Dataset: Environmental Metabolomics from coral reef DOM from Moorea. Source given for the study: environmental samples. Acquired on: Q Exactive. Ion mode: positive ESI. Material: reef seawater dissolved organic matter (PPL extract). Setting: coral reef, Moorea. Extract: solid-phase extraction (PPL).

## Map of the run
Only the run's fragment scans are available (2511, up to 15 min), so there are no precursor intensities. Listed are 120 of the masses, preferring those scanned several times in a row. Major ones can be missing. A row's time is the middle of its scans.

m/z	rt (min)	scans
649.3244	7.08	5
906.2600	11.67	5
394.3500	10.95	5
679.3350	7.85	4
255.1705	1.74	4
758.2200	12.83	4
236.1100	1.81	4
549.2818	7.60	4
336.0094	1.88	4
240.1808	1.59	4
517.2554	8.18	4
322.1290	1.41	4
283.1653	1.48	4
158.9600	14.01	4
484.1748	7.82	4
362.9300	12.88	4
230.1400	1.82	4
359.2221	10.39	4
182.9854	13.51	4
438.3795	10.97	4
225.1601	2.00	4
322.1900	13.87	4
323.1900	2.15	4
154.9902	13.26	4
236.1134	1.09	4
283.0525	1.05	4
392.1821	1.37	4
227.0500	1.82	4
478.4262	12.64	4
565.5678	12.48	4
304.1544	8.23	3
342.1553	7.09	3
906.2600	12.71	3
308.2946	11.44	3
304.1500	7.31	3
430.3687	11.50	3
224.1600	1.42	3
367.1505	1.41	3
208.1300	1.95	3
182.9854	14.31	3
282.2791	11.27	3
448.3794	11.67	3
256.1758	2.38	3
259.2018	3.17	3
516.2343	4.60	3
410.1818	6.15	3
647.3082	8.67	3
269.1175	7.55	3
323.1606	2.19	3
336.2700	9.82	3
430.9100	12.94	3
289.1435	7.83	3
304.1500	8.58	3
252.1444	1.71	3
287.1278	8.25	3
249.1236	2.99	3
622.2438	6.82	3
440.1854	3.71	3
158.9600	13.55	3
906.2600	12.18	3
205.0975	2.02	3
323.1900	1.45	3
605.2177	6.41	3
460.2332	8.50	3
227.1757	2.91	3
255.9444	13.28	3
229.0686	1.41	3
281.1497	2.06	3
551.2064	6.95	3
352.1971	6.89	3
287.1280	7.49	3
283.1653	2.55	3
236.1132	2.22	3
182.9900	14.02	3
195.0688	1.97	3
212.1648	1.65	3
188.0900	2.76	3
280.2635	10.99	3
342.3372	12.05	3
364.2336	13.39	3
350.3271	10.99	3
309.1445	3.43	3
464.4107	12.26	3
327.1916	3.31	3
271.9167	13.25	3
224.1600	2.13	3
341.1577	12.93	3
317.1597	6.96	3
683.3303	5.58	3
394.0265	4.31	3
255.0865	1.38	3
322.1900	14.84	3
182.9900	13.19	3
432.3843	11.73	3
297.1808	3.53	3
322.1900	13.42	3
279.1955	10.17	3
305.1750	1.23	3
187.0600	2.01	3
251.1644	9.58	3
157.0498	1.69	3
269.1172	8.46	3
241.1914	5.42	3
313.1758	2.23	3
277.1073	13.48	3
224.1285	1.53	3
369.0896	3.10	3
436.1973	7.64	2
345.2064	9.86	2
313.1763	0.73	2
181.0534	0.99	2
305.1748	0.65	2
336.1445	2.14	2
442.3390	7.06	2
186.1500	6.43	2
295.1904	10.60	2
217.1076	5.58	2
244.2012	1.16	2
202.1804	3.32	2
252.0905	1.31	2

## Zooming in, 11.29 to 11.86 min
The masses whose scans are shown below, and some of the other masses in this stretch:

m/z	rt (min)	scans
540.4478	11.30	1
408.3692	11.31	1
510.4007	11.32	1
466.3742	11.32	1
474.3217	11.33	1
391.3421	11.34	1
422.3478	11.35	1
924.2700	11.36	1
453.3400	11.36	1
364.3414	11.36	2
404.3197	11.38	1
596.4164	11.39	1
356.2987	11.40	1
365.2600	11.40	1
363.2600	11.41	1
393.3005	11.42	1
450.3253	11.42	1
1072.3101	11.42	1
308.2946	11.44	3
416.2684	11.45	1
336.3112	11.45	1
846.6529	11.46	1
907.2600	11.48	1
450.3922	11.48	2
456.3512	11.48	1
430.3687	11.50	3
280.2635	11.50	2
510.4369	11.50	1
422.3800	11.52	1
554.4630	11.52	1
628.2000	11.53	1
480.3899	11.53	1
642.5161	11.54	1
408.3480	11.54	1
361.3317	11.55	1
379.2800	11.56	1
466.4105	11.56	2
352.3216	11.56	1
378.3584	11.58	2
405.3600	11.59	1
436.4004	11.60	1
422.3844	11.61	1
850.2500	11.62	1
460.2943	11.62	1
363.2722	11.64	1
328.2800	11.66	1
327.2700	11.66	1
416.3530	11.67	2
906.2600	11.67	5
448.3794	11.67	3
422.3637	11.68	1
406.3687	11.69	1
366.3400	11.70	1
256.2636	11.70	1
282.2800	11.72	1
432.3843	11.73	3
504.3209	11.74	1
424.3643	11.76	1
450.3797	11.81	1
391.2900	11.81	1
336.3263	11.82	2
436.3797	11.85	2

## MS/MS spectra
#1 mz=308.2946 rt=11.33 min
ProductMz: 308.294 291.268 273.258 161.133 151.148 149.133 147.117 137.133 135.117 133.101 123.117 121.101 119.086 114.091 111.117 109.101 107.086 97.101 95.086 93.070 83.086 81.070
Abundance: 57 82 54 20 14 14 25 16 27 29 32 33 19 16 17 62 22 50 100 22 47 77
The ion is C20H38NO+. Estimated probability 1.00.
Fragment ions:
m/z 81.070 C6H9+
m/z 83.086 C6H11+
m/z 93.070 C7H9+
m/z 95.086 C7H11+
m/z 97.101 C7H13+
m/z 107.086 C8H11+
m/z 109.101 C8H13+
m/z 111.117 C8H15+
m/z 114.091 C6H12NO+
m/z 119.086 C9H11+
m/z 121.101 C9H13+
m/z 123.117 C9H15+
m/z 133.101 C10H13+
m/z 135.117 C10H15+
m/z 137.133 C10H17+
m/z 147.117 C11H15+
m/z 149.133 C11H17+
m/z 151.148 C11H19+
m/z 161.133 C12H17+
m/z 273.258 C20H33+
m/z 291.268 C20H35O+
m/z 308.294 C20H38NO+ (precursor)

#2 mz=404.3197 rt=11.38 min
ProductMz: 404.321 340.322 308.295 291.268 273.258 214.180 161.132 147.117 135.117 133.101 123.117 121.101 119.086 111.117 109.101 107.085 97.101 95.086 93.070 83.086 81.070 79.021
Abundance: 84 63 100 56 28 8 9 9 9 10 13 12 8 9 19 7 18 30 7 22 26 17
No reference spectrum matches. Formula candidates: C22H46NO3S+ 0.85. Top candidate: [M+H]+ of C22H45NO3S. If C22H46NO3S+: fragment formulas: 340.322 C21H42NO2+, 308.295 C20H38NO+, 291.268 C20H35O+, 273.258 C20H33+, 214.180 C12H24NO2+, 161.132 C12H17+, 147.117 C11H15+, 135.117 C10H15+, 133.101 C10H13+, 123.117 C9H15+, 121.101 C9H13+, 119.086 C9H11+, 111.117 C8H15+, 109.101 C8H13+, 107.085 C8H11+, 97.101 C7H13+, 95.086 C7H11+, 93.070 C7H9+, 83.086 C6H11+, 81.070 C6H9+, 79.021 C2H7OS+.

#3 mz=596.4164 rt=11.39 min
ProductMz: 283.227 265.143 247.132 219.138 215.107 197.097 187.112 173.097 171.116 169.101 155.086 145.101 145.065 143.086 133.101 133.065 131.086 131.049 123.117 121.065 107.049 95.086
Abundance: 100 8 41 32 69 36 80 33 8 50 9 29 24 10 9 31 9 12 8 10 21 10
C33H58NO8+; most likely C33H54O8 as [M+NH4]+. No structure assigned. Estimated probability 0.98.
Fragment ions:
m/z 95.086 C7H11+
m/z 107.049 C7H7O+
m/z 121.065 C8H9O+
m/z 123.117 C9H15+
m/z 131.049 C9H7O+
m/z 131.086 C10H11+
m/z 133.065 C9H9O+
m/z 133.101 C10H13+
m/z 143.086 C11H11+
m/z 145.065 C10H9O+
m/z 145.101 C11H13+
m/z 155.086 C12H11+
m/z 169.101 C13H13+
m/z 171.116 C13H15+
m/z 173.097 C12H13O+
m/z 187.112 C13H15O+
m/z 197.097 C14H13O+
m/z 215.107 C14H15O2+
m/z 219.138 C14H19O2+
m/z 247.132 C15H19O3+
m/z 283.227 C17H31O3+

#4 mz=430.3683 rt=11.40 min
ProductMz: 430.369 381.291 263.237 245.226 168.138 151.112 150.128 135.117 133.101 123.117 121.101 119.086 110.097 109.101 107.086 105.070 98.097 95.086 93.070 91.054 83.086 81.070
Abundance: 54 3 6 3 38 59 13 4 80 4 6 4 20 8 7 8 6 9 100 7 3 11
The ion is C28H48NO2+. Estimated probability 1.00.
Fragment ions:
m/z 81.070 C6H9+
m/z 91.054 C7H7+
m/z 93.070 C7H9+
m/z 95.086 C7H11+
m/z 98.097 C6H12N+
m/z 105.070 C8H9+
m/z 107.086 C8H11+
m/z 109.101 C8H13+
m/z 110.097 C7H12N+
m/z 121.101 C9H13+
m/z 133.101 C10H13+
m/z 150.128 C10H16N+
m/z 151.112 C10H15O+
m/z 168.138 C10H18NO+
m/z 263.237 C18H31O+
m/z 430.369 C28H48NO2+ (precursor)

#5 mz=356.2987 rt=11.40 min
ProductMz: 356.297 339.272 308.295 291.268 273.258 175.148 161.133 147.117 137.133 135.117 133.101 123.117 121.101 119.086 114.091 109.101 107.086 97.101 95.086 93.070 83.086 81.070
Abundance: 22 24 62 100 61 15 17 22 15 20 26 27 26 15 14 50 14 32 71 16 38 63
Level 4: C21H41NOS | [M+H]+.
Fragment ions:
m/z 81.070 C6H9+
m/z 83.086 C6H11+
m/z 93.070 C7H9+
m/z 95.086 C7H11+
m/z 97.101 C7H13+
m/z 107.086 C8H11+
m/z 109.101 C8H13+
m/z 114.091 C6H12NO+
m/z 119.086 C9H11+
m/z 121.101 C9H13+
m/z 123.117 C9H15+
m/z 133.101 C10H13+
m/z 135.117 C10H15+
m/z 137.133 C10H17+
m/z 147.117 C11H15+
m/z 161.133 C12H17+
m/z 175.148 C13H19+
m/z 273.258 C20H33+
m/z 291.268 C20H35O+
m/z 308.295 C20H38NO+
m/z 339.272 C21H39OS+
m/z 356.297 C21H42NOS+ (precursor)

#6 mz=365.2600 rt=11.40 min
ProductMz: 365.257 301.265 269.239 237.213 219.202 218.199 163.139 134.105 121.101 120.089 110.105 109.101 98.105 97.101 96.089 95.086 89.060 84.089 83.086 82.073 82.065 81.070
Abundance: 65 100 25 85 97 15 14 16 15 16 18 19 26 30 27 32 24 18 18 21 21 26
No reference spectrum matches. Formula: undetermined. Losses from the precursor: C6H10O4 to 219.202. Low-mass fragments fit 121.101 C9H13+, 109.101 C8H13+, 97.101 C7H13+, 95.086 C7H11+, 89.060 C4H9O2+, 83.086 C6H11+, 82.065 C5H8N+, 81.070 C6H9+. Often a marker: 89.060 (polyethylene glycol unit); isomers are possible.

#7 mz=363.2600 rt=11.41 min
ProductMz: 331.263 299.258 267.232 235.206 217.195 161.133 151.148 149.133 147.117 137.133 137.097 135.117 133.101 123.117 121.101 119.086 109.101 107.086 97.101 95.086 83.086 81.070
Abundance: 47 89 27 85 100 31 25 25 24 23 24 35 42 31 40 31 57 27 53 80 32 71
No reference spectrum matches. Formula candidates: C16H35N4O5+ 0.10. Low-mass fragments fit 161.133 C12H17+, 151.148 C11H19+, 149.133 C11H17+, 147.117 C11H15+, 137.133 C10H17+, 137.097 C9H13O+, 135.117 C10H15+, 133.101 C10H13+, 123.117 C9H15+, 121.101 C9H13+, 119.086 C9H11+, 109.101 C8H13+, 107.086 C8H11+, 97.101 C7H13+, 95.086 C7H11+, 83.086 C6H11+, 81.070 C6H9+.

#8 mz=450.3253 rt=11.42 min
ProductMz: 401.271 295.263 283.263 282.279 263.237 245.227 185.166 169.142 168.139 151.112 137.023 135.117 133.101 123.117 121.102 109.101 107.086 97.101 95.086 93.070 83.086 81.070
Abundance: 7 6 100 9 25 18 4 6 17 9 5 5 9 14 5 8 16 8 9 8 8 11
Tentative composition C23H48NO5S+. Estimated probability 0.73.
Fragment ions:
m/z 81.070 C6H9+
m/z 83.086 C6H11+
m/z 93.070 C7H9+
m/z 95.086 C7H11+
m/z 97.101 C7H13+
m/z 107.086 C8H11+
m/z 109.101 C8H13+
m/z 121.102 C9H13+
m/z 123.117 C9H15+
m/z 133.101 C10H13+
m/z 135.117 C10H15+
m/z 137.023 C7H5O3+
m/z 151.112 C10H15O+
m/z 168.139 C10H18NO+
m/z 245.227 C18H29+
m/z 282.279 C18H36NO+
m/z 283.263 C18H35O2+
m/z 295.263 C19H35O2+
m/z 401.271 C22H41O4S+

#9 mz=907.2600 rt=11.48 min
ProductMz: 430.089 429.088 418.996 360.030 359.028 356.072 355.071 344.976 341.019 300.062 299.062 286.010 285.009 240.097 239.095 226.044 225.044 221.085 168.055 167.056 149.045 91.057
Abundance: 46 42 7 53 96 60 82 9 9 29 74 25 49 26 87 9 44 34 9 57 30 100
Reads as siloxane background ion. Estimated probability 0.95.

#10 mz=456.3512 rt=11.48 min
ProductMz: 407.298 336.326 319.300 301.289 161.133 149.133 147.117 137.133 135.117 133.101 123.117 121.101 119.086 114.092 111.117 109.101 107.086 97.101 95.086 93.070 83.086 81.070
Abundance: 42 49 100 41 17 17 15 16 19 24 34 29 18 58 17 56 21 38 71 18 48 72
Tentative composition C26H50NO3S+. Estimated probability 0.52.
Fragment ions:
m/z 81.070 C6H9+
m/z 83.086 C6H11+
m/z 93.070 C7H9+
m/z 95.086 C7H11+
m/z 97.101 C7H13+
m/z 107.086 C8H11+
m/z 109.101 C8H13+
m/z 111.117 C8H15+
m/z 114.092 C6H12NO+
m/z 119.086 C9H11+
m/z 121.101 C9H13+
m/z 123.117 C9H15+
m/z 133.101 C10H13+
m/z 135.117 C10H15+
m/z 137.133 C10H17+
m/z 147.117 C11H15+
m/z 149.133 C11H17+
m/z 161.133 C12H17+
m/z 301.289 C22H37+
m/z 319.300 C22H39O+
m/z 336.326 C22H42NO+
m/z 407.298 C25H43O2S+

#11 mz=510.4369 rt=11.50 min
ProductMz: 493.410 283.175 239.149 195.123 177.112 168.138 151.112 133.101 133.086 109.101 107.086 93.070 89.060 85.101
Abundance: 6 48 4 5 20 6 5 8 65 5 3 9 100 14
C27H60NO7+; most likely C27H56O7 as [M+NH4]+. No structure assigned. Estimated probability 0.95. Class: Organooxygen compounds.
Chance of each structure for C27H56O7 [M+NH4]+:
50% CCCCCCCCCCCCCCCOCCOCCOCCOCCOCCOCCO
50% something else
Fragment ions:
m/z 85.101 C6H13+
m/z 93.070 C7H9+
m/z 109.101 C8H13+
m/z 133.101 C10H13+
m/z 151.112 C10H15O+
m/z 168.138 C10H18NO+
m/z 195.123 C8H19O5+
m/z 283.175 C12H27O7+
m/z 493.410 C27H57O7+

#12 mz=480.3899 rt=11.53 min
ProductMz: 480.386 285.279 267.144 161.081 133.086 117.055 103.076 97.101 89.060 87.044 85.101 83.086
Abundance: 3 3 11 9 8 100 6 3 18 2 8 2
C25H54NO7+; most likely C25H50O7 as [M+NH4]+. No structure assigned. Estimated probability 0.99. Class: Carboxylic acids and derivatives.
Chance of each structure for C25H50O7 [M+NH4]+:
22% CCCCCCCCCCCCCCOCCOCCOCCOCCOCC(=O)OC (in silico)
78% something else
Fragment ions:
m/z 85.101 C6H13+
m/z 103.076 C5H11O2+
m/z 117.055 C5H9O3+
m/z 161.081 C7H13O4+
m/z 267.144 C11H23O7+
m/z 480.386 C25H54NO7+ (precursor)

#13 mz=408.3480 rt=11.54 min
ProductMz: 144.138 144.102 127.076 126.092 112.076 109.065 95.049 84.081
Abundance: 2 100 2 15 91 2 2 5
The ion is C25H46NO3+. Estimated probability 0.93.
Fragment ions:
m/z 84.081 C5H10N+
m/z 112.076 C6H10NO+
m/z 126.092 C7H12NO+
m/z 144.102 C7H14NO2+

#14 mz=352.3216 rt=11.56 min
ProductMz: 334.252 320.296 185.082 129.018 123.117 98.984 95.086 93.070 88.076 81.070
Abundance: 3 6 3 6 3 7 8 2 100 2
C22H42NO2+; most likely C22H41NO2 as [M+H]+. No structure assigned. Estimated probability 0.87.
Chance of each structure for C22H41NO2 [M+H]+:
45% 1-morpholin-4-yloctadec-9-en-1-one, CCCCCCCCC=CCCCCCCCC(=O)N1CCOCC1
55% something else
Fragment ions:
m/z 88.076 C4H10NO+
m/z 95.086 C7H11+
m/z 320.296 C21H38NO+

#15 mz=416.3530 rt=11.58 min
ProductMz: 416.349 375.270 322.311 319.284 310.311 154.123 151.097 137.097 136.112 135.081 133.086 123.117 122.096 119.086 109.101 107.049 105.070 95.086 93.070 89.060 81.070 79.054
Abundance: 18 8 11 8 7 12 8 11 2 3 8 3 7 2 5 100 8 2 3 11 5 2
Tentative composition C27H46NO2+. Estimated probability 0.57.
Fragment ions:
m/z 81.070 C6H9+
m/z 105.070 C8H9+
m/z 107.049 C7H7O+
m/z 109.101 C8H13+
m/z 122.096 C8H12N+
m/z 137.097 C9H13O+
m/z 154.123 C9H16NO+
m/z 310.311 C20H40NO+
m/z 322.311 C21H40NO+
m/z 416.349 C27H46NO2+ (precursor)

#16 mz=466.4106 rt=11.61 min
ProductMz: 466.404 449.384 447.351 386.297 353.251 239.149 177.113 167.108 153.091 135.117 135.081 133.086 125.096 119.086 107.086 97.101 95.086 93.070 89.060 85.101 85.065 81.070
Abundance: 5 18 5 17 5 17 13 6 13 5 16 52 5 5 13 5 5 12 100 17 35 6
C25H56NO6+; most likely C25H52O6 as [M+NH4]+. No structure assigned. Estimated probability 0.90. Class: Organooxygen compounds.
Chance of each structure for C25H52O6 [M+NH4]+:
53% CCCCCCCCCCCCCCCOCCOCCOCCOCCOCCO
47% something else
Fragment ions:
m/z 81.070 C6H9+
m/z 85.065 C5H9O+
m/z 85.101 C6H13+
m/z 93.070 C7H9+
m/z 95.086 C7H11+
m/z 97.101 C7H13+
m/z 107.086 C8H11+
m/z 119.086 C9H11+
m/z 125.096 C8H13O+
m/z 135.081 C9H11O+
m/z 135.117 C10H15+
m/z 153.091 C9H13O2+
m/z 167.108 C10H15O2+
m/z 239.149 C10H23O6+
m/z 449.384 C25H53O6+

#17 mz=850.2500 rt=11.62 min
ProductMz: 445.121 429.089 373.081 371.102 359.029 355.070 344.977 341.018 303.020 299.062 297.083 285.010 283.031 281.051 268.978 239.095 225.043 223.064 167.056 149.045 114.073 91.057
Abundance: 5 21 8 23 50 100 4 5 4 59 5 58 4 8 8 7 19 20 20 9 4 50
Reads as siloxane background ion. Estimated probability 0.95.

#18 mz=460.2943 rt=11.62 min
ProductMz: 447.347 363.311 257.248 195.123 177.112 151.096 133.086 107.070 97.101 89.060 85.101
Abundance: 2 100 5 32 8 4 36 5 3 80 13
[M+NH4]+ of C20H42O8S; probably CCCCCCCCCCCCOCCOCCOCCOCCOS(=O)(=O)O or a near isomer. Estimated probability 0.75. Class: Organic sulfuric acids and derivatives.
Fragment ions:
m/z 85.101 C6H13+
m/z 89.060 C4H9O2+
m/z 107.070 C4H11O3+
m/z 133.086 C6H13O3+
m/z 151.096 C6H15O4+
m/z 177.112 C8H17O4+
m/z 195.123 C8H19O5+
m/z 257.248 C16H33O2+
m/z 363.311 C20H43O5+

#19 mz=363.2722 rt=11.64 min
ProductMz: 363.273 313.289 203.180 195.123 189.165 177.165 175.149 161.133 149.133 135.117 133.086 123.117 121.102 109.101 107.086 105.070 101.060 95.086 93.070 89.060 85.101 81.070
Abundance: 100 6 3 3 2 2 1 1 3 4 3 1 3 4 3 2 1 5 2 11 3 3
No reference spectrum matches. Formula: undetermined. Low-mass fragments fit 161.133 C12H17+, 149.133 C11H17+, 135.117 C10H15+, 133.086 C6H13O3+, 123.117 C9H15+, 121.102 C9H13+, 109.101 C8H13+, 107.086 C8H11+, 105.070 C8H9+, 101.060 C5H9O2+, 95.086 C7H11+, 93.070 C7H9+, 89.060 C4H9O2+, 85.101 C6H13+, 81.070 C6H9+. Often a marker: 133.086 (polyethylene glycol unit), 89.060 (polyethylene glycol unit); isomers are possible.

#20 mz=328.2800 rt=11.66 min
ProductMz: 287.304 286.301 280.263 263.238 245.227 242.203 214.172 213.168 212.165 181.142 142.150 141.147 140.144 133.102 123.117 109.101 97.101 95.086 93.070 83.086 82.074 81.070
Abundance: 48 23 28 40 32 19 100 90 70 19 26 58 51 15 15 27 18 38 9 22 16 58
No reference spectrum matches. Formula: undetermined. Low-mass fragments fit 140.144 C9H18N+, 123.117 C9H15+, 109.101 C8H13+, 97.101 C7H13+, 95.086 C7H11+, 93.070 C7H9+, 83.086 C6H11+, 81.070 C6H9+.

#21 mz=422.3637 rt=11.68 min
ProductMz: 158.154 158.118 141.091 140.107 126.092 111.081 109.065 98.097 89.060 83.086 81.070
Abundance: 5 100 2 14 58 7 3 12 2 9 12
C26H48NO3+; most likely C26H47NO3 as [M+H]+. No structure assigned. Estimated probability 0.78.
Fragment ions:
m/z 81.070 C6H9+
m/z 83.086 C6H11+
m/z 98.097 C6H12N+
m/z 111.081 C7H11O+
m/z 126.092 C7H12NO+
m/z 140.107 C8H14NO+
m/z 158.118 C8H16NO2+
m/z 158.154 C9H20NO+

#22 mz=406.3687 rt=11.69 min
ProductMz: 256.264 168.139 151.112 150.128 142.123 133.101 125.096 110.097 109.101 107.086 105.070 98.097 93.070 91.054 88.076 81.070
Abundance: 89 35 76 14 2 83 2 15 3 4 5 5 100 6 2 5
The ion is C26H48NO2+. Estimated probability 0.96.
Fragment ions:
m/z 81.070 C6H9+
m/z 91.054 C7H7+
m/z 93.070 C7H9+
m/z 98.097 C6H12N+
m/z 105.070 C8H9+
m/z 110.097 C7H12N+
m/z 133.101 C10H13+
m/z 150.128 C10H16N+
m/z 151.112 C10H15O+
m/z 168.139 C10H18NO+
m/z 256.264 C16H34NO+

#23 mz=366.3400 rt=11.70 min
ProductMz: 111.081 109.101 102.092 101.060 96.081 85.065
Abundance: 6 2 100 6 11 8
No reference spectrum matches. Formula: undetermined. Low-mass fragments fit 111.081 C7H11O+, 102.092 C5H12NO+, 101.060 C5H9O2+, 96.081 C6H10N+, 85.065 C5H9O+.

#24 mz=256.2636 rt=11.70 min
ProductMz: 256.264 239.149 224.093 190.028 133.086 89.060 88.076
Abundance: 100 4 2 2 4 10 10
The ion is C16H34NO+. A better scan would help confirm this.

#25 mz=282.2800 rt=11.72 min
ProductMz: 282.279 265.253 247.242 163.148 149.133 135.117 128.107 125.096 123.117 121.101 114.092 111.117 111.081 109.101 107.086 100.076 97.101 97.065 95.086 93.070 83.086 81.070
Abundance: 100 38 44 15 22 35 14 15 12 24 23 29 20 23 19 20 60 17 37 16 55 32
Tentatively the lipid FA 18:1 amide (C18H35NO, [M+H]+). Estimated probability 0.52.
Fragment ions:
m/z 81.070 C6H9+
m/z 83.086 C6H11+
m/z 93.070 C7H9+
m/z 95.086 C7H11+
m/z 97.065 C6H9O+
m/z 97.101 C7H13+
m/z 100.076 C5H10NO+
m/z 107.086 C8H11+
m/z 109.101 C8H13+
m/z 111.081 C7H11O+
m/z 111.117 C8H15+
m/z 114.092 C6H12NO+
m/z 121.101 C9H13+
m/z 123.117 C9H15+
m/z 125.096 C8H13O+
m/z 128.107 C7H14NO+
m/z 135.117 C10H15+
m/z 149.133 C11H17+
m/z 247.242 C18H31+
m/z 265.253 C18H33O+
m/z 282.279 C18H36NO+ (precursor)

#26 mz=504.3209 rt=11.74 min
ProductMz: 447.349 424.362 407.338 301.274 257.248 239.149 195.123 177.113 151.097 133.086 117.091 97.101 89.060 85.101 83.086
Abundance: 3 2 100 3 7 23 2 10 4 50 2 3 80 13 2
[M+NH4]+ of C22H46O9S; probably C12-alkyl-5-ethoxy-sulfate, CCCCCCCCCCCCOCCOCCOCCOCCOCCOS(=O)(=O)O or a near isomer. Estimated probability 0.74. Class: Organic sulfuric acids and derivatives.
Fragment ions:
m/z 85.101 C6H13+
m/z 89.060 C4H9O2+
m/z 133.086 C6H13O3+
m/z 177.113 C8H17O4+
m/z 239.149 C10H23O6+
m/z 257.248 C16H33O2+
m/z 407.338 C22H47O6+

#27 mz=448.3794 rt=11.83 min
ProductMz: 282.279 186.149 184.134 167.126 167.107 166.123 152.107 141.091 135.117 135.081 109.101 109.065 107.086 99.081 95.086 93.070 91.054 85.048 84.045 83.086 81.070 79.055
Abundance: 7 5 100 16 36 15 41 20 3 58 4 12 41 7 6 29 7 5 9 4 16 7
Tentative composition C28H50NO3+. Estimated probability 0.90.
Fragment ions:
m/z 79.055 C6H7+
m/z 81.070 C6H9+
m/z 84.045 C4H6NO+
m/z 91.054 C7H7+
m/z 93.070 C7H9+
m/z 95.086 C7H11+
m/z 99.081 C6H11O+
m/z 107.086 C8H11+
m/z 109.065 C7H9O+
m/z 135.081 C9H11O+
m/z 141.091 C8H13O2+
m/z 152.107 C9H14NO+
m/z 166.123 C10H16NO+
m/z 167.107 C10H15O2+
m/z 184.134 C10H18NO2+
m/z 186.149 C10H20NO2+
m/z 282.279 C18H36NO+

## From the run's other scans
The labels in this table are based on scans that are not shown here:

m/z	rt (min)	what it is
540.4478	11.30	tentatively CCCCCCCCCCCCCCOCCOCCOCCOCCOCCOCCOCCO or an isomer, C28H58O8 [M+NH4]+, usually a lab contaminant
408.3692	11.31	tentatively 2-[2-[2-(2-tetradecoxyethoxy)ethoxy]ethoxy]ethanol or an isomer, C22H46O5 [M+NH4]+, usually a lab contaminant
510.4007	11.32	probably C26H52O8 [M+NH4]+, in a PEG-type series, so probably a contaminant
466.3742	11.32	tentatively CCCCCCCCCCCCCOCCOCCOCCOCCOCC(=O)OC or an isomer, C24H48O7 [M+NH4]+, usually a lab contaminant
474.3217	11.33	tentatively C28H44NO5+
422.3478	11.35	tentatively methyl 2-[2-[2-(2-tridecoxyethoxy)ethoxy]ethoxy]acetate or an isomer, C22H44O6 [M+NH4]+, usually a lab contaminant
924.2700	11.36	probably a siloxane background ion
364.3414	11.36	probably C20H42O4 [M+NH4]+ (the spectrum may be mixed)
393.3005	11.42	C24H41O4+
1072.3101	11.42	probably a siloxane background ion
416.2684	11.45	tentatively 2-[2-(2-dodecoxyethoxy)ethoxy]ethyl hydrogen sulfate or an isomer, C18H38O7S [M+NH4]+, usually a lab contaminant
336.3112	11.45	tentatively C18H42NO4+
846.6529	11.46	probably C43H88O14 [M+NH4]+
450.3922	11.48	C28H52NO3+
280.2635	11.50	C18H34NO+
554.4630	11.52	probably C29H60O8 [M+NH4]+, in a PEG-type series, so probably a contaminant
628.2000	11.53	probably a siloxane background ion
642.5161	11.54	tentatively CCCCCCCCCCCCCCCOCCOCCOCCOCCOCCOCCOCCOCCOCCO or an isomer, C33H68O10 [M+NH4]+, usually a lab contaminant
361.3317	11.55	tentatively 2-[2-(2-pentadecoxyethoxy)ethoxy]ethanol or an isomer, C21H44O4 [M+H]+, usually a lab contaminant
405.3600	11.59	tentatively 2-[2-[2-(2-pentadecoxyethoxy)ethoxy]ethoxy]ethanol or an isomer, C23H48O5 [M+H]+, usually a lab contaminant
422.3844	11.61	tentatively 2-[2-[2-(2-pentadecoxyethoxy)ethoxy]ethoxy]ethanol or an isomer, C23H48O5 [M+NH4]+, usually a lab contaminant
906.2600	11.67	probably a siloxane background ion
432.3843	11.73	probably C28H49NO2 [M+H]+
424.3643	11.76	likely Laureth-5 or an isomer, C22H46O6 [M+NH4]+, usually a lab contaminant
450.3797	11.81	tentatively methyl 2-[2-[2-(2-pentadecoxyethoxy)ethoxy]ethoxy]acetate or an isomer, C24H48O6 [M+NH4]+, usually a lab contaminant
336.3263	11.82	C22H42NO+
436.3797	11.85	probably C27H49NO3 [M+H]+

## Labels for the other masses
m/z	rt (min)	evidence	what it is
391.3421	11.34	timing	probably [M+H]+ of the molecule that gives 408.3692 (C22H46O5), usually a lab contaminant
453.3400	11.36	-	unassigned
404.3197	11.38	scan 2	unassigned
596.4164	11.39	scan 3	probably C33H54O8 [M+NH4]+
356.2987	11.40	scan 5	probably C21H41NOS [M+H]+
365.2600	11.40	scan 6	unassigned
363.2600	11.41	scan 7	unassigned
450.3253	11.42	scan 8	tentatively C23H48NO5S+
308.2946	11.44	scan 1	C20H38NO+
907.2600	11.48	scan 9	probably a siloxane background ion
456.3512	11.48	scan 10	tentatively C26H50NO3S+
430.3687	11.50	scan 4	C28H48NO2+
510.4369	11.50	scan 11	probably C27H56O7 [M+NH4]+, in a PEG-type series, so probably a contaminant
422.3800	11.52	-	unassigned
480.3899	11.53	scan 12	probably C25H50O7 [M+NH4]+
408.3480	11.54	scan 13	C25H46NO3+
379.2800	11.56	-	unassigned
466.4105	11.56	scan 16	probably C25H52O6 [M+NH4]+, in a PEG-type series, so probably a contaminant
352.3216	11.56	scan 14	probably C22H41NO2 [M+H]+
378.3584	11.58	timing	probably [M+NH4]+ of the molecule that gives 361.3317 (tentatively 2-[2-(2-pentadecoxyethoxy)ethoxy]ethanol or an isomer), usually a lab contaminant
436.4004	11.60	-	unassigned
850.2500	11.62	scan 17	probably a siloxane background ion
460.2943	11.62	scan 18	likely CCCCCCCCCCCCOCCOCCOCCOCCOS(=O)(=O)O or an isomer, C20H42O8S [M+NH4]+, usually a lab contaminant
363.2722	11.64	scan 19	unassigned
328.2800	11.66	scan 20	unassigned
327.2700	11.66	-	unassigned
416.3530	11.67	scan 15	tentatively C27H46NO2+
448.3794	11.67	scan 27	tentatively C28H50NO3+
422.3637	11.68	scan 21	probably C26H47NO3 [M+H]+
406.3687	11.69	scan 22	C26H48NO2+
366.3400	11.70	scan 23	unassigned
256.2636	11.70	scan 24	probably C16H34NO+
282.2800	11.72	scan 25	tentatively FA 18:1 amide, C18H35NO [M+H]+, usually a lab contaminant
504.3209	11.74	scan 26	likely C12-alkyl-5-ethoxy-sulfate or an isomer, C22H46O9S [M+NH4]+, usually a lab contaminant
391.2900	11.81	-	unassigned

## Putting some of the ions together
- At 11.31 min, 2 masses probably come from one molecule, tentatively 2-[2-[2-(2-tetradecoxyethoxy)ethoxy]ethoxy]ethanol or an isomer (C22H46O5), usually a lab contaminant: 408.3692 [M+NH4]+ and 391.3421 [M+H]+.
- At 11.55 min, 2 masses probably come from one molecule, tentatively 2-[2-(2-pentadecoxyethoxy)ethoxy]ethanol or an isomer (C21H44O4), usually a lab contaminant: 361.3317 [M+H]+ and 378.3584 [M+NH4]+.